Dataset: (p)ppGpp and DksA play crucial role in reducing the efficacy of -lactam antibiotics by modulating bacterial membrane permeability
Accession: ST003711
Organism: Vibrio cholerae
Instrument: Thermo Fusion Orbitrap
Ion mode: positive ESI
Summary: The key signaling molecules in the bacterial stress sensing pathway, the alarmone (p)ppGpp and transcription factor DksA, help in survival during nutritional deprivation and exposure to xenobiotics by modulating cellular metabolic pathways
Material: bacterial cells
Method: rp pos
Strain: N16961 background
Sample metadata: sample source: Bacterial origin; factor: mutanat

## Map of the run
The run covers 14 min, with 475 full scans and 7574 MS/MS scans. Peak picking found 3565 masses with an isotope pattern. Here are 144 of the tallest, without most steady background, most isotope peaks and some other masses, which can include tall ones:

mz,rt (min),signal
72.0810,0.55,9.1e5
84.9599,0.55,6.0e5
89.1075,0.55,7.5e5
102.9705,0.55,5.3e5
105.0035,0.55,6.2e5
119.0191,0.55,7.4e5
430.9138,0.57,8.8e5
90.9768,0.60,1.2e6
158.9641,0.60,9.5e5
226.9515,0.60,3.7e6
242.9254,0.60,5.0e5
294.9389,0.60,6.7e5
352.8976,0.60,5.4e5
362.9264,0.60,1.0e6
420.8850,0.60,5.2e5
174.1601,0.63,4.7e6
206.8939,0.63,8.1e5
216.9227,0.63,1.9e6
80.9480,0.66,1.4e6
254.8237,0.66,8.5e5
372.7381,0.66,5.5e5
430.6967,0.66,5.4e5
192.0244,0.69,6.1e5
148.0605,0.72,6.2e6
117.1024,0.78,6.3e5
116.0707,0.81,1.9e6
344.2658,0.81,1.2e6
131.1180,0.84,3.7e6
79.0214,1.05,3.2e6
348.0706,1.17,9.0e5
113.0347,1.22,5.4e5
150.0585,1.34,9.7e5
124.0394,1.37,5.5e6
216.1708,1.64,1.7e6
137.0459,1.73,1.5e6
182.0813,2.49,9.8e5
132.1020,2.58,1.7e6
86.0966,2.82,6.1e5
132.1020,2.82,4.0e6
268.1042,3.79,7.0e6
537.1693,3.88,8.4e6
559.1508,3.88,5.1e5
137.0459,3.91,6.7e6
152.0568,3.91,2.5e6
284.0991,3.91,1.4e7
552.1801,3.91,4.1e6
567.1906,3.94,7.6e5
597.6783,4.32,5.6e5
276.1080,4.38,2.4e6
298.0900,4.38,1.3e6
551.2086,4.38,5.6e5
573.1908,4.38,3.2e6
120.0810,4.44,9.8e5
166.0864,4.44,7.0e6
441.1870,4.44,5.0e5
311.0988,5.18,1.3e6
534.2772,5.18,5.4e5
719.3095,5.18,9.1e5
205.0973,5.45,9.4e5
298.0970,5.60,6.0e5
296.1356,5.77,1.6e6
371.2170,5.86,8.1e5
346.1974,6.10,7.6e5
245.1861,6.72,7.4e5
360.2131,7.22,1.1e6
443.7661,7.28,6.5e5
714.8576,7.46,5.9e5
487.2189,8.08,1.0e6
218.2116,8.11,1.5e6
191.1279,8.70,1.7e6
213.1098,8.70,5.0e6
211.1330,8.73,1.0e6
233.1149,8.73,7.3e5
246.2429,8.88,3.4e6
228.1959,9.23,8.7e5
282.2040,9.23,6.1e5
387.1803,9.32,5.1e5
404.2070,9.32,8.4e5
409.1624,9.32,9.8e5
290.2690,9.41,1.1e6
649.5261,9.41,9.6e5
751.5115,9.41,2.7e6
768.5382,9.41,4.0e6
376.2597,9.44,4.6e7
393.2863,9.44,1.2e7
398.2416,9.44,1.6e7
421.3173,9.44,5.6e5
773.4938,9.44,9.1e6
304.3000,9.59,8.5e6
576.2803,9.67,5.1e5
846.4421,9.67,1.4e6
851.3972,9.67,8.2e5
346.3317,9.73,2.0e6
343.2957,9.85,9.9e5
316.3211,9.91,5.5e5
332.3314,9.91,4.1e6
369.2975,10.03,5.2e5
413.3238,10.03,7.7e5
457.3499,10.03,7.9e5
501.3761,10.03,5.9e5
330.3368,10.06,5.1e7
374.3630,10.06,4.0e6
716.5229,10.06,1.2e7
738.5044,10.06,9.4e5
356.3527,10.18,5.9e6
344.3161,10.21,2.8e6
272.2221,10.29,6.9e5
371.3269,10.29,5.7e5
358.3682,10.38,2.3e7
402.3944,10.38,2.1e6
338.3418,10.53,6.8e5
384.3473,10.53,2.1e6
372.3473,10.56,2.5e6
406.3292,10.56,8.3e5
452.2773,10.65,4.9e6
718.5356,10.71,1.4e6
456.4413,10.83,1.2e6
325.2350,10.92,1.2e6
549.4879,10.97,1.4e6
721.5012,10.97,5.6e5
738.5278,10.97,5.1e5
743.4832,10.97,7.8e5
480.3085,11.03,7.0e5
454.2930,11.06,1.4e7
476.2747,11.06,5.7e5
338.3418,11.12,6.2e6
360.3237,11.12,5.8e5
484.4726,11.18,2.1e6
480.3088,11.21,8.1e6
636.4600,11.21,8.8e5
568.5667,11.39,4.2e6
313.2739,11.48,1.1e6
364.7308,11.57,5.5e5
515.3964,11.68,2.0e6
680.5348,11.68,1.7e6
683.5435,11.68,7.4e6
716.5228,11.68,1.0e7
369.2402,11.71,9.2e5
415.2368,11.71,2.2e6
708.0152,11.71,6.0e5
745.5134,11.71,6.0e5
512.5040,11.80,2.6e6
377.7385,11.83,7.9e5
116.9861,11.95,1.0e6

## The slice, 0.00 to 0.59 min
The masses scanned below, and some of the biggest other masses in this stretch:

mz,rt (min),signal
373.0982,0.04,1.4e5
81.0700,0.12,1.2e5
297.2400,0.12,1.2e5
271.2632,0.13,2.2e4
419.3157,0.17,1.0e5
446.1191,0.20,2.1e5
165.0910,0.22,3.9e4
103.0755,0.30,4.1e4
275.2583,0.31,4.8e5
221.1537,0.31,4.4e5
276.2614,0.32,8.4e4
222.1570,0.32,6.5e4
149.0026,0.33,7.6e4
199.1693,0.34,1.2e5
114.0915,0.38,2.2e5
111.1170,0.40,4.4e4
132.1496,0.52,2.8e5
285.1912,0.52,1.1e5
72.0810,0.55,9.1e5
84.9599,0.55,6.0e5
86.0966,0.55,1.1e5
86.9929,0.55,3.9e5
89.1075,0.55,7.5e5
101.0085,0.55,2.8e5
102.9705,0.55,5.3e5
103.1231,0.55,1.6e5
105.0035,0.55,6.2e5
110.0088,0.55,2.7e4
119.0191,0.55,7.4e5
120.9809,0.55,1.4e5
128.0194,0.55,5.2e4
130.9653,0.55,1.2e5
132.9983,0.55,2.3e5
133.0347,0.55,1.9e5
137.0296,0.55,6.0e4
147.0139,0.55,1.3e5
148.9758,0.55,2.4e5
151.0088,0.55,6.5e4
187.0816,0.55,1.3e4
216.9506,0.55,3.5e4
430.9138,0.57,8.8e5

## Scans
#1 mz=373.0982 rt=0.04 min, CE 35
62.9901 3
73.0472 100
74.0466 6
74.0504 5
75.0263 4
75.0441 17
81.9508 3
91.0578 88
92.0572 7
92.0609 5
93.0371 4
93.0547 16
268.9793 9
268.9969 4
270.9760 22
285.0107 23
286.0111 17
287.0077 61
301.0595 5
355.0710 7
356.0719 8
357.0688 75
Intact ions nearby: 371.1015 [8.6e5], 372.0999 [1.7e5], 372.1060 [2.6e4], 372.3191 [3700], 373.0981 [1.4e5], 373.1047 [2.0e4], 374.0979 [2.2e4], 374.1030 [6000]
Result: Reads as siloxane background ion.

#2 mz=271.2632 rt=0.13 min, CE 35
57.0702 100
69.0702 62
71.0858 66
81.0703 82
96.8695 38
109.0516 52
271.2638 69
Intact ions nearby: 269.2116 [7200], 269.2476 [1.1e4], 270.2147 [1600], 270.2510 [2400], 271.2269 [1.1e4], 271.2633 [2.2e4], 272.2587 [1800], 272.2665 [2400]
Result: Ion C17H35O2+, likely [M+H]+ of C17H34O2; structure open.
Peak assignments:
  271.2638 C17H35O2+ (precursor)
  81.0703 C6H9+
  71.0858 C5H11+
  69.0702 C5H9+
  57.0702 C4H9+
Candidates for C17H34O2 [M+H]+, with the chance of each:
  Methyl hexadecanoate, CCCCCCCCCCCCCCCC(=O)OC (30%)
  FA 17:0, CCCCCCCCCCCCCCCCC(=O)O (4%)
  none of these (66%)

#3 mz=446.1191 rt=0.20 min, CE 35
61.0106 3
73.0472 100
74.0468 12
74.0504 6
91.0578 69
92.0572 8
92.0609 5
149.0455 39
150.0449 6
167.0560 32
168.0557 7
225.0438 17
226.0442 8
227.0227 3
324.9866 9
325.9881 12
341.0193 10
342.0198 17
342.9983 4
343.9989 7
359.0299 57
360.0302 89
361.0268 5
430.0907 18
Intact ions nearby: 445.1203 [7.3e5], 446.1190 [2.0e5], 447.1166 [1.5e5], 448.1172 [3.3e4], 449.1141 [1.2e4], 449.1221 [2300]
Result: Reads as siloxane background ion.

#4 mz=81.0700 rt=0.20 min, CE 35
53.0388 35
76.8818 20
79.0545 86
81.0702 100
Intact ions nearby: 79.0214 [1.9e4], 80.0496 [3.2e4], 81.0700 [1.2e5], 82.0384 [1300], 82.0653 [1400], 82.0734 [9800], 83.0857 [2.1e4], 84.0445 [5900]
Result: Ion formula probably C6H9+.

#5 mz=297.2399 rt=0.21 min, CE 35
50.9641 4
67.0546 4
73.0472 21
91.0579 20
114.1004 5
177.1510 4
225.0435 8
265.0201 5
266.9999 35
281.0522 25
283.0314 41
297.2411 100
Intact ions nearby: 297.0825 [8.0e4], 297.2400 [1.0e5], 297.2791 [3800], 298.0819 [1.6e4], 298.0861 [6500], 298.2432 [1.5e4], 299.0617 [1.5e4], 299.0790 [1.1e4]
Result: The ion is C16H34NaO3+. This ion alone may not settle the call. Much of the strong signal is not assigned to this ion.

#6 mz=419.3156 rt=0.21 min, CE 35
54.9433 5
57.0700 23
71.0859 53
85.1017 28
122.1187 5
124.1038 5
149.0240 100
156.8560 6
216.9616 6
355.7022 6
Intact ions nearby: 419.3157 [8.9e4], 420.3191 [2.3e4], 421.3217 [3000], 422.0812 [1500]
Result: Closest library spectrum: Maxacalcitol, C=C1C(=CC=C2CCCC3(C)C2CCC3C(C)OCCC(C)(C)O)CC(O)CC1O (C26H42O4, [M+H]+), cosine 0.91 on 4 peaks; too weak to name it. Ranked ion formulas (unconfirmed): C26H43O4+, score 0.85. The first would be C26H42O4 as [M+H]+. Assuming C26H43O4+: fragments: 149.0240 C8H5O3+, 85.1017 C6H13+, 71.0859 C5H11+, 57.0700 C4H9+.

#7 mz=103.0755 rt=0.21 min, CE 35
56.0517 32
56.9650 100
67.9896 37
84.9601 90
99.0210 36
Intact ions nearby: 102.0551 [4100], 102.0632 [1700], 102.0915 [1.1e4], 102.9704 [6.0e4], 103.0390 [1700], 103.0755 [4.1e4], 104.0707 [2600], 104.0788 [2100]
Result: Ion C5H11O2+, likely [M+H]+ of C5H10O2; structure open. Much of the strong signal is not assigned to this ion. The spectrum may be mixed.

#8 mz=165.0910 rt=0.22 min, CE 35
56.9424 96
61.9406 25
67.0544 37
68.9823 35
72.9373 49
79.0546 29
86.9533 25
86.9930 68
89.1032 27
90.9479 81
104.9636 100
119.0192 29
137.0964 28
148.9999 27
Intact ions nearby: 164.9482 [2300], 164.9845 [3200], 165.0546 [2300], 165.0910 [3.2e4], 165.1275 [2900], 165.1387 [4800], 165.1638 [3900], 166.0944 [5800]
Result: Ion formula probably C10H13O2+. Much of the strong signal is not assigned to this ion.

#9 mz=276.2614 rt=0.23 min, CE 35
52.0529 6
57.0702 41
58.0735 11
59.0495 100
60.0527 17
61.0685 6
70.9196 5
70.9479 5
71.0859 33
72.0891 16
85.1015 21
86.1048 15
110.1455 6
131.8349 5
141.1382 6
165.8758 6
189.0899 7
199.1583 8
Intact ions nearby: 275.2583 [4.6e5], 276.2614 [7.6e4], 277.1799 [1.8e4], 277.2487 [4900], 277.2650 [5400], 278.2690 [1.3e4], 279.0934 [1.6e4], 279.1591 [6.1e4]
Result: Ion C16H35O3+, likely [M+H]+ of C16H34O3; structure open. The selected precursor is its M+1 isotope peak.

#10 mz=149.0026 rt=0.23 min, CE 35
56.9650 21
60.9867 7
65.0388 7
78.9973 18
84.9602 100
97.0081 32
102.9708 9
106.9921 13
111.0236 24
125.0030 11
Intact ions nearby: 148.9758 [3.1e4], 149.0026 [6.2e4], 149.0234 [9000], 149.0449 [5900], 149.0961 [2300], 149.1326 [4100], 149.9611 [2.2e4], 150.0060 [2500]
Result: Reads as calcium adduct ion (CaC5H5N2O+).

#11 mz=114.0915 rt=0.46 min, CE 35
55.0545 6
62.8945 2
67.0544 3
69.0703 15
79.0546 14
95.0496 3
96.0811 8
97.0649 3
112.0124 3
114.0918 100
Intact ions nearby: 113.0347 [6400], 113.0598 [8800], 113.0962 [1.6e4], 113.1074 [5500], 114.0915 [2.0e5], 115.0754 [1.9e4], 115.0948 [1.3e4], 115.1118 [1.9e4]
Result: The ion is C6H12NO+.
Peak assignments:
  114.0918 C6H12NO+ (precursor)
  97.0649 C6H9O+ (loss of NH3)
  96.0811 C6H10N+ (loss of H2O)
  79.0546 C6H7+ (loss of H2O + NH3)
  69.0703 C5H9+ (loss of CH3NO)
  67.0544 C5H7+ (loss of CH5NO)
  55.0545 C4H7+ (loss of C2H5NO)

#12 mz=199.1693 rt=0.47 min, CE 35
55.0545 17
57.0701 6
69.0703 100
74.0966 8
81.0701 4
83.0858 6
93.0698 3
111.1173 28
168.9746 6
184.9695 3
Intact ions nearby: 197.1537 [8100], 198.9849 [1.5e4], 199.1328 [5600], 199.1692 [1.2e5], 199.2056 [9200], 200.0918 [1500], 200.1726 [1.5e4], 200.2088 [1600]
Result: The ion is C12H23O2+.
Peak assignments:
  111.1173 C8H15+ (loss of C4H8O2)
  83.0858 C6H11+ (loss of C6H12O2)
  81.0701 C6H9+ (loss of C6H14O2)
  69.0703 C5H9+ (loss of C7H14O2)
  57.0701 C4H9+ (loss of C8H14O2)
  55.0545 C4H7+ (loss of C8H16O2)

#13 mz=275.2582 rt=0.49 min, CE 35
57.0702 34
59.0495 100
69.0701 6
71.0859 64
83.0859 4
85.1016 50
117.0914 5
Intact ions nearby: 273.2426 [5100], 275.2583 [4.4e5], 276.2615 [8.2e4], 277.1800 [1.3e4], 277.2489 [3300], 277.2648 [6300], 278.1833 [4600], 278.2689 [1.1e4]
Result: Ion C16H35O3+, likely [M+H]+ of C16H34O3; structure open.
Peak assignments:
  117.0914 C6H13O2+ (loss of C10H22O)
  85.1016 C6H13+ (loss of C10H22O3)
  71.0859 C5H11+
  69.0701 C5H9+
  59.0495 C3H7O+
  57.0702 C4H9+
Candidates for C16H34O3 [M+H]+, with the chance of each:
  1-(1-decoxypropan-2-yloxy)propan-2-ol, CCCCCCCCCCOCC(C)OCC(C)O (11%)
  CC(C)CCCC(C)CCOCC(C)OCC(C)O (in silico) (8%)
  none of these (81%)

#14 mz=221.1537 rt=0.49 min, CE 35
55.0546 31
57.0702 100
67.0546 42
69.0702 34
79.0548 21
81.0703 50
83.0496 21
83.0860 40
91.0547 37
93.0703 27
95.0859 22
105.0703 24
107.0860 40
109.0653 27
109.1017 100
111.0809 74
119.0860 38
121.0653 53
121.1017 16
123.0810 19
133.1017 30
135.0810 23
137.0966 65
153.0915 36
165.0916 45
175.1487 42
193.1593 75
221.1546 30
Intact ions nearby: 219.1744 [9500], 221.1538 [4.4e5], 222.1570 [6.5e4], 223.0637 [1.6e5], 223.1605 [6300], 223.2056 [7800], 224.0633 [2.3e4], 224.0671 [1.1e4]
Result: The ion is C14H21O2+.
Peak assignments:
  221.1546 C14H21O2+ (precursor)
  193.1593 C13H21O+ (loss of CO)
  175.1487 C13H19+ (loss of CH2O2)
  165.0916 C10H13O2+ (loss of C4H8)
  153.0915 C9H13O2+ (loss of C5H8)
  137.0966 C9H13O+ (loss of C5H8O)
  135.0810 C9H11O+ (loss of C5H10O)
  133.1017 C10H13+ (loss of C4H8O2)
  123.0810 C8H11O+ (loss of C6H10O)
  121.1017 C9H13+ (loss of C5H8O2)
  121.0653 C8H9O+ (loss of C6H12O)
  119.0860 C9H11+ (loss of C5H10O2)
  111.0809 C7H11O+ (loss of C7H10O)
  109.1017 C8H13+ (loss of C6H8O2)
  109.0653 C7H9O+ (loss of C7H12O)
  107.0860 C8H11+ (loss of C6H10O2)
  105.0703 C8H9+ (loss of C6H12O2)
  95.0859 C7H11+ (loss of C7H10O2)
  93.0703 C7H9+ (loss of C7H12O2)
  91.0547 C7H7+ (loss of C7H14O2)
  83.0860 C6H11+ (loss of C8H10O2)
  83.0496 C5H7O+ (loss of C9H14O)
  81.0703 C6H9+ (loss of C8H12O2)
  79.0548 C6H7+ (loss of C8H14O2)
  69.0702 C5H9+ (loss of C9H12O2)
  67.0546 C5H7+ (loss of C9H14O2)
  57.0702 C4H9+ (loss of C10H12O2)
  55.0546 C4H7+ (loss of C10H14O2)

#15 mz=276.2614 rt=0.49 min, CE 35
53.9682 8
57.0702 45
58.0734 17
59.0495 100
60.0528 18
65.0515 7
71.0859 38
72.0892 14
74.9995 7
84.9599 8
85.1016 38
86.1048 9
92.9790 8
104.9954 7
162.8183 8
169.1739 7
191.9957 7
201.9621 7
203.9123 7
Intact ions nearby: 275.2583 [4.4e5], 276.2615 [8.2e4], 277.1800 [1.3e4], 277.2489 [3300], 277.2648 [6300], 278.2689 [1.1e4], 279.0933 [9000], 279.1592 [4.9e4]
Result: Ion C16H35O3+, likely [M+H]+ of C16H34O3; structure open. The selected precursor is its M+1 isotope peak.

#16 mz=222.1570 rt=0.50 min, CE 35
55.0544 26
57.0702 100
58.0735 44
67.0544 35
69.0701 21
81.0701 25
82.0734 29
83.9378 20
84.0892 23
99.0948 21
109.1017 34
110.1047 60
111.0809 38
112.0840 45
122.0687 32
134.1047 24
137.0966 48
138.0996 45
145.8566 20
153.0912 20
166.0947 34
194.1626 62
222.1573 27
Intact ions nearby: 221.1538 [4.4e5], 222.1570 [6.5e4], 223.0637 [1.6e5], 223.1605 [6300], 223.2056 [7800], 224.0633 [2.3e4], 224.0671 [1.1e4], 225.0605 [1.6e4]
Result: The ion is C14H21O2+. The selected precursor is its M+1 isotope peak.

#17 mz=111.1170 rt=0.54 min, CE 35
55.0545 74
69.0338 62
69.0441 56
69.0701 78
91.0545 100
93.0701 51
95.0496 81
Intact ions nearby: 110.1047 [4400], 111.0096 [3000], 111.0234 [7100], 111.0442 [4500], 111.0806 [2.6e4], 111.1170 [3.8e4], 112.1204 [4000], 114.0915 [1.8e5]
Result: The ion is C8H15+. Much of the strong signal is not assigned to this ion. The spectrum may be mixed.

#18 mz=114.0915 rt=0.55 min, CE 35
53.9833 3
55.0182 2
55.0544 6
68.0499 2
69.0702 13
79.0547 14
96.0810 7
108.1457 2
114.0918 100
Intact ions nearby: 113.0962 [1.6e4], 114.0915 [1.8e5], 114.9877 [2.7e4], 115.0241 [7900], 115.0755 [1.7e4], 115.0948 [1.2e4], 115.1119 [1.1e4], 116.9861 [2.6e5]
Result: The ion is C6H12NO+.
Peak assignments:
  114.0918 C6H12NO+ (precursor)
  96.0810 C6H10N+ (loss of H2O)
  79.0547 C6H7+ (loss of H2O + NH3)
  69.0702 C5H9+ (loss of CH3NO)
  68.0499 C4H6N+ (loss of C2H6O)
  55.0544 C4H7+ (loss of C2H5NO)
  55.0182 C3H3O+ (loss of C3H9N)

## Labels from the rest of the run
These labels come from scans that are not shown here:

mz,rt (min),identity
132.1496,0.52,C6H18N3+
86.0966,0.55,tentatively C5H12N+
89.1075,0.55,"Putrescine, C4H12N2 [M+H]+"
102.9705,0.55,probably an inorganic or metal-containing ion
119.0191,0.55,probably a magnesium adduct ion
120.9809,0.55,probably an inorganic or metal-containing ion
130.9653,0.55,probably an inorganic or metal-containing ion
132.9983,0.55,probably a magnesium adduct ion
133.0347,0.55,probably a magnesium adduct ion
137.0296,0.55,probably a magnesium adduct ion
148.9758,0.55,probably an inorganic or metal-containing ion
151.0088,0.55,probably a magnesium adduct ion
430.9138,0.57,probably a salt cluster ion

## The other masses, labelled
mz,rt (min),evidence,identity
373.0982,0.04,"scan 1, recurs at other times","probably a siloxane background ion (perhaps background, or a peak's tail)"
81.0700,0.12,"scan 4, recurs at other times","tentatively C6H9+ (perhaps background, or a peak's tail)"
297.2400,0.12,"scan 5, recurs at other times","probably C16H34NaO3+ (the spectrum may be mixed) (perhaps background, or a peak's tail)"
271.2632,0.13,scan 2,probably C17H34O2 [M+H]+
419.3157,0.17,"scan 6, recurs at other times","no label (perhaps background, or a peak's tail)"
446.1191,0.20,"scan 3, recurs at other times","probably a siloxane background ion (perhaps background, or a peak's tail)"
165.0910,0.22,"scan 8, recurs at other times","tentatively C10H13O2+ (the spectrum may be mixed) (perhaps background, or a peak's tail)"
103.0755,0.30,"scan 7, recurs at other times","probably C5H10O2 [M+H]+ (the spectrum may be mixed) (perhaps background, or a peak's tail)"
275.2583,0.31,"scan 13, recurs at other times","probably C16H34O3 [M+H]+ (perhaps background, or a peak's tail)"
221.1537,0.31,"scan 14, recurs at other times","C14H21O2+ (perhaps background, or a peak's tail)"
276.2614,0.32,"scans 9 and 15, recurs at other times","perhaps an isotope peak of C16H35O3+ (perhaps background, or a peak's tail)"
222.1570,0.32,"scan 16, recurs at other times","perhaps an isotope peak of C14H21O2+ (perhaps background, or a peak's tail)"
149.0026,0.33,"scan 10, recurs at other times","probably a calcium adduct ion (perhaps background, or a peak's tail)"
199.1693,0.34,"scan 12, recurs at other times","C12H23O2+ (perhaps background, or a peak's tail)"
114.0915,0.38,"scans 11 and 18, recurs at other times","C6H12NO+ (perhaps background, or a peak's tail)"
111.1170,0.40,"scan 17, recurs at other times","probably C8H15+ (the spectrum may be mixed) (perhaps background, or a peak's tail)"
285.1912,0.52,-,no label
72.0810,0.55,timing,probably [M+H-NH3]+ of the molecule that gives 89.1075 (Putrescine)
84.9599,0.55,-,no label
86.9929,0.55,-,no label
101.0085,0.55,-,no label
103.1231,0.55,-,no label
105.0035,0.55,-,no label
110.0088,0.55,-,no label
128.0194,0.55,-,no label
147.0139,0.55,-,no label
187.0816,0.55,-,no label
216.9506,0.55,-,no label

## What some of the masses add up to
- At 0.55 min, 2 masses probably come from one molecule, Putrescine (C4H12N2): 89.1075 [M+H]+ and 72.0810 [M+H-NH3]+.